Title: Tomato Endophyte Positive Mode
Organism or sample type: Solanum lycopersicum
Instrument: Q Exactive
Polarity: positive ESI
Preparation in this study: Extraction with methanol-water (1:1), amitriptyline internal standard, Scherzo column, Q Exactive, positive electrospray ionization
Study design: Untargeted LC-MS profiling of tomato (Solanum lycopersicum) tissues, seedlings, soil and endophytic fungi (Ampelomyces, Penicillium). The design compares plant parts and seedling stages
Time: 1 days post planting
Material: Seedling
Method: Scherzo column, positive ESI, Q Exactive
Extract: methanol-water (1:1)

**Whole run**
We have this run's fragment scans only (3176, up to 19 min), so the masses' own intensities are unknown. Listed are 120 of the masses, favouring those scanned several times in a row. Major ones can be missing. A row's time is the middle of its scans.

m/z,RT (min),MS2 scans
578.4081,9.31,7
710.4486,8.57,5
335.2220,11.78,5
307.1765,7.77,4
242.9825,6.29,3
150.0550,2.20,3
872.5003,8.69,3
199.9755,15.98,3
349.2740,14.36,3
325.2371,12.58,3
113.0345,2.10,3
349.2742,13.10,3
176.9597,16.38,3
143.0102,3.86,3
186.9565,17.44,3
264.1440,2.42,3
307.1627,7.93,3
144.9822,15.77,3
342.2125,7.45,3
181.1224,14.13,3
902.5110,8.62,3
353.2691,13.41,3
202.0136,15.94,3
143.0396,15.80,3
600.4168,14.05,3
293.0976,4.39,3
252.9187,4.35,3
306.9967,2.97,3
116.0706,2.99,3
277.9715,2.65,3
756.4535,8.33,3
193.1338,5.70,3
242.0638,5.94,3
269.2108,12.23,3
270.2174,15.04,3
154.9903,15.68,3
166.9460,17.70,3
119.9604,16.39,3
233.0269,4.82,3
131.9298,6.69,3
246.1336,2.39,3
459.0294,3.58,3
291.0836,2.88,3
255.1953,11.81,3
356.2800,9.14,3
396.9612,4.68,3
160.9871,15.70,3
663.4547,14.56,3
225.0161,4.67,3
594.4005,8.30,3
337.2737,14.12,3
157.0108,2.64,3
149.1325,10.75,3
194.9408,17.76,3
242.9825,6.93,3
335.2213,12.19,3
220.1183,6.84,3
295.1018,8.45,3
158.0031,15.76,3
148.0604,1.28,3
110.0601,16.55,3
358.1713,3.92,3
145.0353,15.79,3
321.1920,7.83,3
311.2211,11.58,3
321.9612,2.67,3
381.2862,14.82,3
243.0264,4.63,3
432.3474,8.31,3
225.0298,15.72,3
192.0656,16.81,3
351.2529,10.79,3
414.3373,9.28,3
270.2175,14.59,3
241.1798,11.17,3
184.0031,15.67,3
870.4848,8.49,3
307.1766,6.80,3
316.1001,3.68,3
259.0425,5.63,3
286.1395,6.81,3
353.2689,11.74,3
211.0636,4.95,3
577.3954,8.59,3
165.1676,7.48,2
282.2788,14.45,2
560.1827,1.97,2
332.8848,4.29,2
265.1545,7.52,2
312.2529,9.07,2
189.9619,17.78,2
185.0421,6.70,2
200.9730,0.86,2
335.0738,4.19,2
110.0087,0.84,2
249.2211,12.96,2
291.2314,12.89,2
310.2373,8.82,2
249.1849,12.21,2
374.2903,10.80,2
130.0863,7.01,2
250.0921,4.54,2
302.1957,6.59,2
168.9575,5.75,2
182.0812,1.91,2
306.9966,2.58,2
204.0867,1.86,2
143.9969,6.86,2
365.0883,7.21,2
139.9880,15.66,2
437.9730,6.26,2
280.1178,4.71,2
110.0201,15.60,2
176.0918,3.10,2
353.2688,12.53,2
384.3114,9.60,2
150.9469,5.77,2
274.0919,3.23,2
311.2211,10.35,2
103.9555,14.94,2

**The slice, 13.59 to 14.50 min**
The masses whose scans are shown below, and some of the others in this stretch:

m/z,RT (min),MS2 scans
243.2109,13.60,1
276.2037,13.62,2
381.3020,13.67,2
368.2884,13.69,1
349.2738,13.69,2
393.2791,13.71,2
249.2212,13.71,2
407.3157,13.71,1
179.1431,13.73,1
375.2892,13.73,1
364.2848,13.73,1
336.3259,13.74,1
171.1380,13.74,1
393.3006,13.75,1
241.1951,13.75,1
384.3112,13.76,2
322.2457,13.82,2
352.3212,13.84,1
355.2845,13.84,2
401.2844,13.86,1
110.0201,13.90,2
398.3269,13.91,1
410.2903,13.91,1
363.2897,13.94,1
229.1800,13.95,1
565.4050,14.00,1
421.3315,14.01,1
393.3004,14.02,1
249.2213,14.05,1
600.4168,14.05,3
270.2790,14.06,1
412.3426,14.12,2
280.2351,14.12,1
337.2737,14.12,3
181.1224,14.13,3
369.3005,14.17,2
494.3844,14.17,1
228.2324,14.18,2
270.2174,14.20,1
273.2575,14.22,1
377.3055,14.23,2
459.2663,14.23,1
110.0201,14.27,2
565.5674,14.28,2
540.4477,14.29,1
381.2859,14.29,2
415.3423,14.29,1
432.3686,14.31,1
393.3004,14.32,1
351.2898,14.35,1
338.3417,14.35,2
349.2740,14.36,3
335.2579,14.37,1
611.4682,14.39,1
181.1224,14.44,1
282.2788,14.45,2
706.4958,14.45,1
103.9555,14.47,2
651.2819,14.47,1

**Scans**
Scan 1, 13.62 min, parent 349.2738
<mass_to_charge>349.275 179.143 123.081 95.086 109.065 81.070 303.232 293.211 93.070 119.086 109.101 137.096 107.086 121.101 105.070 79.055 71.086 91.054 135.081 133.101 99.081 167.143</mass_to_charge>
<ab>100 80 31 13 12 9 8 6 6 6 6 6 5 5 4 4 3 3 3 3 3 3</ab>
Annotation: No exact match. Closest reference: FA 18:3 ethyl ester ([M+H]+ 307.2632), shifted by +42.0106 (+C2H2O). So [M+H]+ of C22H36O3. The link is tentative.
Assigned peaks: 349.275 precursor; 303.232 C20H31O2+ loss of C2H6O; 179.143 C12H19O+; 137.096 C9H13O+; 135.081 C9H11O+; 133.101 C10H13+; 123.081 C8H11O+; 121.101 C9H13+; 119.086 C9H11+; 109.101 C8H13+; 109.065 C7H9O+; 107.086 C8H11+; 105.070 C8H9+; 99.081 C6H11O+; 95.086 C7H11+; 93.070 C7H9+; 91.054 C7H7+; 81.070 C6H9+; 79.055 C6H7+

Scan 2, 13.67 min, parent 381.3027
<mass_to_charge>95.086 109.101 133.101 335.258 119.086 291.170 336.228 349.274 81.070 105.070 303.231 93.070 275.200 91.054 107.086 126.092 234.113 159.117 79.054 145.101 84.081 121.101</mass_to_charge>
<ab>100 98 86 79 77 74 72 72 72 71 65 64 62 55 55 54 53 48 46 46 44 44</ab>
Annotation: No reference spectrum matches. No formula scored well. Small ions: 159.117 C12H15+, 145.101 C11H13+, 133.101 C10H13+, 126.092 C7H12NO+, 121.101 C9H13+, 119.086 C9H11+, 109.101 C8H13+, 107.086 C8H11+, 105.070 C8H9+, 95.086 C7H11+, 93.070 C7H9+, 91.054 C7H7+, 84.081 C5H10N+, 81.070 C6H9+, 79.054 C6H7+. Possible markers: 91.054 (benzyl or tropylium), 84.081 (lysine or pipecolate immonium).

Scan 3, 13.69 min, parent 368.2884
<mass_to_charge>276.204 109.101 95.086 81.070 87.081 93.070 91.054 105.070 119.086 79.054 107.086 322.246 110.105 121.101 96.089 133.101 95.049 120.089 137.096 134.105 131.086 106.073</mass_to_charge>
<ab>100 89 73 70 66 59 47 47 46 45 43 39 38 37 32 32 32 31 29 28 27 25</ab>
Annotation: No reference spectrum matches. No formula scored well. Neutral losses: C2H6O to 322.246. Small ions: 137.096 C9H13O+, 133.101 C10H13+, 131.086 C10H11+, 121.101 C9H13+, 119.086 C9H11+, 109.101 C8H13+, 107.086 C8H11+, 105.070 C8H9+, 95.086 C7H11+, 95.049 C6H7O+, 93.070 C7H9+, 91.054 C7H7+, 87.081 C5H11O+, 81.070 C6H9+, 79.054 C6H7+. Possible markers: 91.054 (benzyl or tropylium).

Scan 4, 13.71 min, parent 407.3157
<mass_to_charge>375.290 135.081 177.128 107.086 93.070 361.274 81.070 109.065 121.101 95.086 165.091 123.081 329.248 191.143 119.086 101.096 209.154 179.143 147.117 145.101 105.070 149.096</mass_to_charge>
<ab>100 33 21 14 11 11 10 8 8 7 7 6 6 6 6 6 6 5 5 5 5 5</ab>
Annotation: Composition C25H43O4+; not identified further.
Assigned peaks: 375.290 C24H39O3+ loss of CH4O; 361.274 C23H37O3+ loss of C2H6O; 329.248 C22H33O2+; 209.154 C13H21O2+; 191.143 C13H19O+; 179.143 C12H19O+; 177.128 C12H17O+; 165.091 C10H13O2+; 149.096 C10H13O+; 147.117 C11H15+; 145.101 C11H13+; 135.081 C9H11O+; 123.081 C8H11O+; 121.101 C9H13+; 119.086 C9H11+; 109.065 C7H9O+; 107.086 C8H11+; 105.070 C8H9+; 101.096 C6H13O+; 95.086 C7H11+; 93.070 C7H9+; 81.070 C6H9+

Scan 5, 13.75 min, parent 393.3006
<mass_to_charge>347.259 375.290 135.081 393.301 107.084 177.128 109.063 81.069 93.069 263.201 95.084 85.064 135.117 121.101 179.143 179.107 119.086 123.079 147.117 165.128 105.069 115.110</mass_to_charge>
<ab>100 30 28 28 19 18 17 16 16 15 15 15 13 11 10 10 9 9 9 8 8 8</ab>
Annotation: Best ion formula, uncertain: C24H41O4+.
Assigned peaks: 393.301 precursor; 375.290 C24H39O3+ loss of H2O; 347.259 C22H35O3+ loss of C2H6O; 263.201 C17H27O2+; 179.143 C12H19O+; 179.107 C11H15O2+; 177.128 C12H17O+; 165.128 C11H17O+; 147.117 C11H15+; 135.117 C10H15+; 135.081 C9H11O+; 121.101 C9H13+; 119.086 C9H11+

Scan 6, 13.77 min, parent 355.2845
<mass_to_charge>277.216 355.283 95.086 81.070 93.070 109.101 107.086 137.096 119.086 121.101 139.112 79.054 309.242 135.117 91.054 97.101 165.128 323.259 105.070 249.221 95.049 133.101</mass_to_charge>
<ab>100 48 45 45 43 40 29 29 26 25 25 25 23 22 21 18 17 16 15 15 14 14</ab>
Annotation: C21H39O4+; most likely C21H38O4 as [M+H]+. No structure assigned. Class: Fatty Acyls.
Assigned peaks: 355.283 precursor; 323.259 C20H35O3+ loss of CH4O; 309.242 C19H33O3+ loss of C2H6O; 277.216 C18H29O2+; 249.221 C17H29O+; 165.128 C11H17O+; 139.112 C9H15O+; 137.096 C9H13O+; 135.117 C10H15+; 133.101 C10H13+; 121.101 C9H13+; 119.086 C9H11+; 109.101 C8H13+; 107.086 C8H11+; 105.070 C8H9+; 97.101 C7H13+; 95.086 C7H11+; 95.049 C6H7O+; 93.070 C7H9+; 91.054 C7H7+; 81.070 C6H9+; 79.054 C6H7+

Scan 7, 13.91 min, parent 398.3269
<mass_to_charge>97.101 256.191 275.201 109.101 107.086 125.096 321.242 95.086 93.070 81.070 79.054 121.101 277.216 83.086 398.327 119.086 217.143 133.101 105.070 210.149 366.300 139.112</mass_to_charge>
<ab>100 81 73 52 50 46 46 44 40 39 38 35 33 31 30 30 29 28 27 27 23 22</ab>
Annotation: Best ion formula, uncertain: C23H44NO4+. Another ion of the same compound would help confirm this.
Assigned peaks: 398.327 precursor; 366.300 C22H40NO3+ loss of CH4O; 321.242 C20H33O3+; 256.191 C14H26NO3+; 217.143 C11H21O4+; 210.149 C12H20NO2+; 139.112 C9H15O+; 133.101 C10H13+; 125.096 C8H13O+; 121.101 C9H13+; 119.086 C9H11+; 109.101 C8H13+; 107.086 C8H11+; 105.070 C8H9+; 97.101 C7H13+; 95.086 C7H11+; 93.070 C7H9+; 83.086 C6H11+; 81.070 C6H9+; 79.054 C6H7+

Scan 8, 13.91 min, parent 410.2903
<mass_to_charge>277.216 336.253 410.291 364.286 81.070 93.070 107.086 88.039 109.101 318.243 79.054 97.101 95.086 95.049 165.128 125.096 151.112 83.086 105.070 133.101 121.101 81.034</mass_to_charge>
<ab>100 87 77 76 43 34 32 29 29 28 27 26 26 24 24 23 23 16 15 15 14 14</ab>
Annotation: Best ion formula, uncertain: C23H40NO5+.
Assigned peaks: 410.291 precursor; 364.286 C22H38NO3+ loss of CH2O2; 336.253 C20H34NO3+ loss of C3H6O2; 318.243 C20H32NO2+ loss of C3H8O3; 277.216 C18H29O2+; 165.128 C11H17O+; 151.112 C10H15O+; 133.101 C10H13+; 125.096 C8H13O+; 121.101 C9H13+; 109.101 C8H13+; 107.086 C8H11+; 105.070 C8H9+; 97.101 C7H13+; 95.086 C7H11+; 95.049 C6H7O+; 93.070 C7H9+; 88.039 C3H6NO2+; 83.086 C6H11+; 81.070 C6H9+; 81.034 C5H5O+; 79.054 C6H7+

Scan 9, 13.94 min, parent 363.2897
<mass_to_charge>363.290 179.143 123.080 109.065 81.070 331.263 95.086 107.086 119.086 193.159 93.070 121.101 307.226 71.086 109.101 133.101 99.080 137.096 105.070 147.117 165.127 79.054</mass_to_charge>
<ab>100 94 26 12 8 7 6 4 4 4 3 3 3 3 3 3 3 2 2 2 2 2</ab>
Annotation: Composition C23H39O3+; not identified further.
Assigned peaks: 363.290 precursor; 331.263 C22H35O2+ loss of CH4O; 179.143 C12H19O+; 123.080 C8H11O+; 109.065 C7H9O+; 95.086 C7H11+; 81.070 C6H9+

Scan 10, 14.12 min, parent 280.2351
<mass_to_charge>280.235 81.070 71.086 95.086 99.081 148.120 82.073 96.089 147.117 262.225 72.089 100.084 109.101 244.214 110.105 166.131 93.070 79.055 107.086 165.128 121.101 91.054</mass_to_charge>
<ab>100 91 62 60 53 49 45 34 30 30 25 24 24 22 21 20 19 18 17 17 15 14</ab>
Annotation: Best ion formula, uncertain: C18H31O2+. What was isolated is the M+1 isotope of that ion.

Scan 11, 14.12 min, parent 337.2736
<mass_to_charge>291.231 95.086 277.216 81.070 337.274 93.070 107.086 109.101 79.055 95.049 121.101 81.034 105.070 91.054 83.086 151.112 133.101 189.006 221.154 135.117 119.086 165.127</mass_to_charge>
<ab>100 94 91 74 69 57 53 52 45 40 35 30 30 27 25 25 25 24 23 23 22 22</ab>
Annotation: Level 3: related to FA 18:3;O, with +C3H6 (+42.0470 Da). Ion C21H37O3+, neutral C21H36O3. The formula is firmer than the structure.
Assigned peaks: 337.274 precursor; 277.216 C18H29O2+ loss of C3H8O; 165.127 C11H17O+; 151.112 C10H15O+; 135.117 C10H15+; 133.101 C10H13+; 121.101 C9H13+; 119.086 C9H11+; 109.101 C8H13+; 107.086 C8H11+; 105.070 C8H9+; 95.086 C7H11+; 95.049 C6H7O+; 93.070 C7H9+; 91.054 C7H7+; 83.086 C6H11+; 81.070 C6H9+; 81.034 C5H5O+; 79.055 C6H7+

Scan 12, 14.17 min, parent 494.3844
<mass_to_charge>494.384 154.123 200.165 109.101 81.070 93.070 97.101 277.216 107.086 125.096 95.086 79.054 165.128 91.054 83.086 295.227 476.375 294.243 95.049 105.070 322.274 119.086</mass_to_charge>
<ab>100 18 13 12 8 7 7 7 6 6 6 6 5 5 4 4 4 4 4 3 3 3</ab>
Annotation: Best ion formula, uncertain: C29H52NO5+.
Assigned peaks: 494.384 precursor; 476.375 C29H50NO4+ loss of H2O; 322.274 C20H36NO2+; 295.227 C18H31O3+; 294.243 C18H32NO2+; 277.216 C18H29O2+; 200.165 C11H22NO2+; 165.128 C11H17O+; 154.123 C9H16NO+; 125.096 C8H13O+; 119.086 C9H11+; 109.101 C8H13+; 107.086 C8H11+; 105.070 C8H9+; 97.101 C7H13+; 95.086 C7H11+; 95.049 C6H7O+; 93.070 C7H9+; 91.054 C7H7+; 83.086 C6H11+; 81.070 C6H9+; 79.054 C6H7+

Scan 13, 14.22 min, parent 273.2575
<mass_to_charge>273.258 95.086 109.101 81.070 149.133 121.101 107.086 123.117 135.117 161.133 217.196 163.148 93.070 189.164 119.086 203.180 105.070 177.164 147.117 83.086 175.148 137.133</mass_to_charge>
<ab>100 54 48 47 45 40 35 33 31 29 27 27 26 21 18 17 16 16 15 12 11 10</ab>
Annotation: Composition C20H33+; not identified further.
Assigned peaks: 273.258 precursor; 217.196 C16H25+ loss of C4H8; 203.180 C15H23+ loss of C5H10; 189.164 C14H21+ loss of C6H12; 177.164 C13H21+ loss of C7H12; 175.148 C13H19+ loss of C7H14; 163.148 C12H19+; 161.133 C12H17+; 149.133 C11H17+; 147.117 C11H15+; 137.133 C10H17+; 135.117 C10H15+; 123.117 C9H15+; 121.101 C9H13+; 119.086 C9H11+; 109.101 C8H13+; 107.086 C8H11+; 105.070 C8H9+; 95.086 C7H11+; 93.070 C7H9+; 83.086 C6H11+; 81.070 C6H9+

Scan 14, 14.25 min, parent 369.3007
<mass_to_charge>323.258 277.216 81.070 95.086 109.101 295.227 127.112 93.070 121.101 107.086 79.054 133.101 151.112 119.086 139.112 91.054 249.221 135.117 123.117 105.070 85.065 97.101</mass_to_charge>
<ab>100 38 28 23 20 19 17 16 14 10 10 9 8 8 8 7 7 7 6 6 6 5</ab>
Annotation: Best ion formula, uncertain: C22H41O4+. A better scan would help confirm this.
Chance of each structure for C22H40O4 [M+H]+: 0.22 diethyl (Z)-octadec-9-enedioate, CCOC(=O)CCCCCCCC=CCCCCCCCC(=O)OCC; 0.78 none of these
Assigned peaks: 323.258 C20H35O3+ loss of C2H6O; 295.227 C18H31O3+ loss of C4H10O; 249.221 C17H29O+; 151.112 C10H15O+; 139.112 C9H15O+; 135.117 C10H15+; 133.101 C10H13+; 127.112 C8H15O+; 123.117 C9H15+; 121.101 C9H13+; 119.086 C9H11+; 109.101 C8H13+; 107.086 C8H11+; 105.070 C8H9+; 97.101 C7H13+; 95.086 C7H11+; 93.070 C7H9+; 91.054 C7H7+; 85.065 C5H9O+; 81.070 C6H9+; 79.054 C6H7+

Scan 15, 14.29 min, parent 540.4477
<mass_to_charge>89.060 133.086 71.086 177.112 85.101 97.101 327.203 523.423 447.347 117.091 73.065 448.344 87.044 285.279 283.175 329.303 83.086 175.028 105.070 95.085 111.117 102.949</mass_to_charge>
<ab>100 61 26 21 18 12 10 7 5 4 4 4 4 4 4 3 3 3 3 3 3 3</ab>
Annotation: [M+NH4]+ of C28H58O8; a weak lead is CCCCCCCCCCCCCCOCCOCCOCCOCCOCCOCCOCCO or something close to it.
Assigned peaks: 523.423 C28H59O8+ loss of NH3; 327.203 C14H31O8+; 117.091 C6H13O2+; 97.101 C7H13+; 85.101 C6H13+; 71.086 C5H11+

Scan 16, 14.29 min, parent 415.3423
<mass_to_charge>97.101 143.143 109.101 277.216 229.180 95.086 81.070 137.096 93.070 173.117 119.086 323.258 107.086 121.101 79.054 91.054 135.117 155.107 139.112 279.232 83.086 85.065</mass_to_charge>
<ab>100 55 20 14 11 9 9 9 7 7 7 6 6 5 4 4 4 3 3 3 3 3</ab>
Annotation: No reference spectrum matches. Candidate ion formulas, none certain: C24H47O5+, score 0.64. Top candidate: [M+H]+ of C24H46O5. Under C24H47O5+: fragment formulas: 229.180 C13H25O3+, 173.117 C9H17O3+, 143.143 C9H19O+, 137.096 C9H13O+, 121.101 C9H13+, 119.086 C9H11+, 109.101 C8H13+, 107.086 C8H11+, 97.101 C7H13+, 95.086 C7H11+, 93.070 C7H9+, 81.070 C6H9+, 79.054 C6H7+.

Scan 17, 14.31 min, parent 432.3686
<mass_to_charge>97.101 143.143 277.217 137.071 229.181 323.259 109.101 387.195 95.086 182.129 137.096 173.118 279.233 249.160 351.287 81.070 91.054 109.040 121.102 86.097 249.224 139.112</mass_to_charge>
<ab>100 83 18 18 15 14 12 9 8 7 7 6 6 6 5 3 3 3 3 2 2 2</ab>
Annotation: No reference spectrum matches. Candidate ion formulas, none certain: C24H50NO5+, score 0.26. Small ions: 173.118 C9H17O3+, 143.143 C9H19O+, 137.096 C9H13O+, 137.071 C7H9N2O+, 109.101 C8H13+, 97.101 C7H13+, 95.086 C7H11+.

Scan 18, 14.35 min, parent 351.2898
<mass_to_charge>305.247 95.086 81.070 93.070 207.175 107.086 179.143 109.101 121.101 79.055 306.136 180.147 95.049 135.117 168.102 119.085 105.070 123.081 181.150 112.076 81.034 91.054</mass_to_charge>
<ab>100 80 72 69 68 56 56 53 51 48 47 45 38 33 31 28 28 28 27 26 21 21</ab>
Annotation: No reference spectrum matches. No formula scored well. Small ions: 135.117 C10H15+, 123.081 C8H11O+, 121.101 C9H13+, 119.085 C9H11+, 112.076 C6H10NO+, 109.101 C8H13+, 107.086 C8H11+, 105.070 C8H9+, 95.086 C7H11+, 95.049 C6H7O+, 93.070 C7H9+, 91.054 C7H7+, 81.070 C6H9+, 81.034 C5H5O+, 79.055 C6H7+. Possible markers: 91.054 (benzyl or tropylium).

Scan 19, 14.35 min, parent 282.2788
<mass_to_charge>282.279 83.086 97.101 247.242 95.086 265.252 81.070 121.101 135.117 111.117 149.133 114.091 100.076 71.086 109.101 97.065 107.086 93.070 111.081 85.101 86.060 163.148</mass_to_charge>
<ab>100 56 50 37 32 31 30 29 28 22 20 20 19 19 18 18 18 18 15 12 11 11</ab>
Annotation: Composition C18H36NO+; not identified further. May be an in-source fragment.
Assigned peaks: 282.279 precursor; 265.252 C18H33O+ loss of NH3; 247.242 C18H31+ loss of H2O + NH3; 149.133 C11H17+; 135.117 C10H15+; 121.101 C9H13+; 114.091 C6H12NO+; 111.117 C8H15+; 111.081 C7H11O+; 109.101 C8H13+; 107.086 C8H11+; 100.076 C5H10NO+; 97.101 C7H13+; 97.065 C6H9O+; 95.086 C7H11+; 93.070 C7H9+; 86.060 C4H8NO+; 85.101 C6H13+; 83.086 C6H11+; 81.070 C6H9+; 71.086 C5H11+

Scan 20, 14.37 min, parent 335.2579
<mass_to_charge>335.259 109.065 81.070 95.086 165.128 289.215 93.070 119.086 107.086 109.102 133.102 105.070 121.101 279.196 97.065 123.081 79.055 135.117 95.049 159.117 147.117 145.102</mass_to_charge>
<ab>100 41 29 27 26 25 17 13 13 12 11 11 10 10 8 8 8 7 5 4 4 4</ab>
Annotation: Level 3: related to FA 18:3 methyl ester, with +C2H2O (+42.0106 Da). So [M+H]+ of C21H34O3. The link is tentative.
Assigned peaks: 335.259 precursor; 165.128 C11H17O+; 159.117 C12H15+; 147.117 C11H15+; 145.102 C11H13+; 135.117 C10H15+; 133.102 C10H13+; 123.081 C8H11O+; 121.101 C9H13+; 119.086 C9H11+; 109.102 C8H13+; 109.065 C7H9O+; 107.086 C8H11+; 105.070 C8H9+; 97.065 C6H9O+; 95.086 C7H11+; 95.049 C6H7O+; 93.070 C7H9+; 81.070 C6H9+; 79.055 C6H7+

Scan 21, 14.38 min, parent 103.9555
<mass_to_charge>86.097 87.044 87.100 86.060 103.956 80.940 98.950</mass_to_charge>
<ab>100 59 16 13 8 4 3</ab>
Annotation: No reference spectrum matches. No formula scored well.

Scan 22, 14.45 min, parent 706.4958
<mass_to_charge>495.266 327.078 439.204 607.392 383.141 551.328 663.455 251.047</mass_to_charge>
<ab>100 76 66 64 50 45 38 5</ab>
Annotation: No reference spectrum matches. Candidate ion formulas, none certain: C44H69NO4P+, score 0.11.

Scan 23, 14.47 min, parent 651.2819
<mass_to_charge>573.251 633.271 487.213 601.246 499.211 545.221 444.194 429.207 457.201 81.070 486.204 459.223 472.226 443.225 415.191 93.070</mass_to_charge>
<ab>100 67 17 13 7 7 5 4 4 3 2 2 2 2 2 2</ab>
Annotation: C37H39N4O7+; most likely C37H38N4O7 as [M+H]+. No structure assigned. Class: Tetrapyrroles and derivatives.
Assigned peaks: 633.271 C37H37N4O6+ loss of H2O; 601.246 C36H33N4O5+; 573.251 C35H33N4O4+ loss of C2H6O3

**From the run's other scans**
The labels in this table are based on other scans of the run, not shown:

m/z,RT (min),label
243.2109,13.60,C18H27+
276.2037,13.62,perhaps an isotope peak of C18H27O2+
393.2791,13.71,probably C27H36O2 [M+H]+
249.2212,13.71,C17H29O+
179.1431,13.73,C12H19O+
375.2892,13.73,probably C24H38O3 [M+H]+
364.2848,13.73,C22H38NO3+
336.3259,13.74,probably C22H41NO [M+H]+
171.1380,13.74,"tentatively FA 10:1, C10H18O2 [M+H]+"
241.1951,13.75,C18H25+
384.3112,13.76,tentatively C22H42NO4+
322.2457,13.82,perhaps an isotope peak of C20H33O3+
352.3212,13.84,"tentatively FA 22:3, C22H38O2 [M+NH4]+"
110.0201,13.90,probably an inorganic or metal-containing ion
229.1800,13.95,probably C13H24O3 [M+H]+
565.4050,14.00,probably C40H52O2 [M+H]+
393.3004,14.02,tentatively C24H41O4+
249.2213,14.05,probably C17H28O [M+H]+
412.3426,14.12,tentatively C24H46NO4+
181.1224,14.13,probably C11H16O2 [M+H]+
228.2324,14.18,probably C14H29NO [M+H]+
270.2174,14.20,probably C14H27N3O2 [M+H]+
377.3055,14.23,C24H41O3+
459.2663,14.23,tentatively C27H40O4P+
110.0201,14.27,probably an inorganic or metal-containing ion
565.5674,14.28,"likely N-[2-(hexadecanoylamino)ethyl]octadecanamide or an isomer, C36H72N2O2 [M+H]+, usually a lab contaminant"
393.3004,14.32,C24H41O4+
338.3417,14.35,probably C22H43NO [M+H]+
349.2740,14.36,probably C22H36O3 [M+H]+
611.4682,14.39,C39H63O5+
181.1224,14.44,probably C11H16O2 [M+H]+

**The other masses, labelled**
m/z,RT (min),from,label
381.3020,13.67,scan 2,unknown
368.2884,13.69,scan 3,unknown
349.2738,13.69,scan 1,probably C22H36O3 [M+H]+
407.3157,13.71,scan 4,C25H43O4+
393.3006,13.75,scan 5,tentatively C24H41O4+
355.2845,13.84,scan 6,probably C21H38O4 [M+H]+
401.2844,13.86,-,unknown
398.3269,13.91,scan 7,tentatively C23H44NO4+
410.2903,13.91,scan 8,tentatively C23H40NO5+
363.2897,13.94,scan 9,C23H39O3+
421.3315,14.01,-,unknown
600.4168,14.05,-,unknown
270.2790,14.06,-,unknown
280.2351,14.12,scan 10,perhaps an isotope peak of C18H31O2+
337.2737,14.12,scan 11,C21H37O3+
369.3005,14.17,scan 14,tentatively C22H41O4+
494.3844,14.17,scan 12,tentatively C29H52NO5+
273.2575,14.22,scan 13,C20H33+
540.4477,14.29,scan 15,"tentatively CCCCCCCCCCCCCCOCCOCCOCCOCCOCCOCCOCCO or an isomer, C28H58O8 [M+NH4]+, usually a lab contaminant"
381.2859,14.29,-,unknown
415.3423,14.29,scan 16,unknown
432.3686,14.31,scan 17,unknown
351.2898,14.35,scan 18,unknown
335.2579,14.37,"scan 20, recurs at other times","probably C21H34O3 [M+H]+ (perhaps background, or a peak's tail)"
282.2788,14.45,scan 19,C18H36NO+
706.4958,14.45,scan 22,unknown
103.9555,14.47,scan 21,unknown
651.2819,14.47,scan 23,probably C37H38N4O7 [M+H]+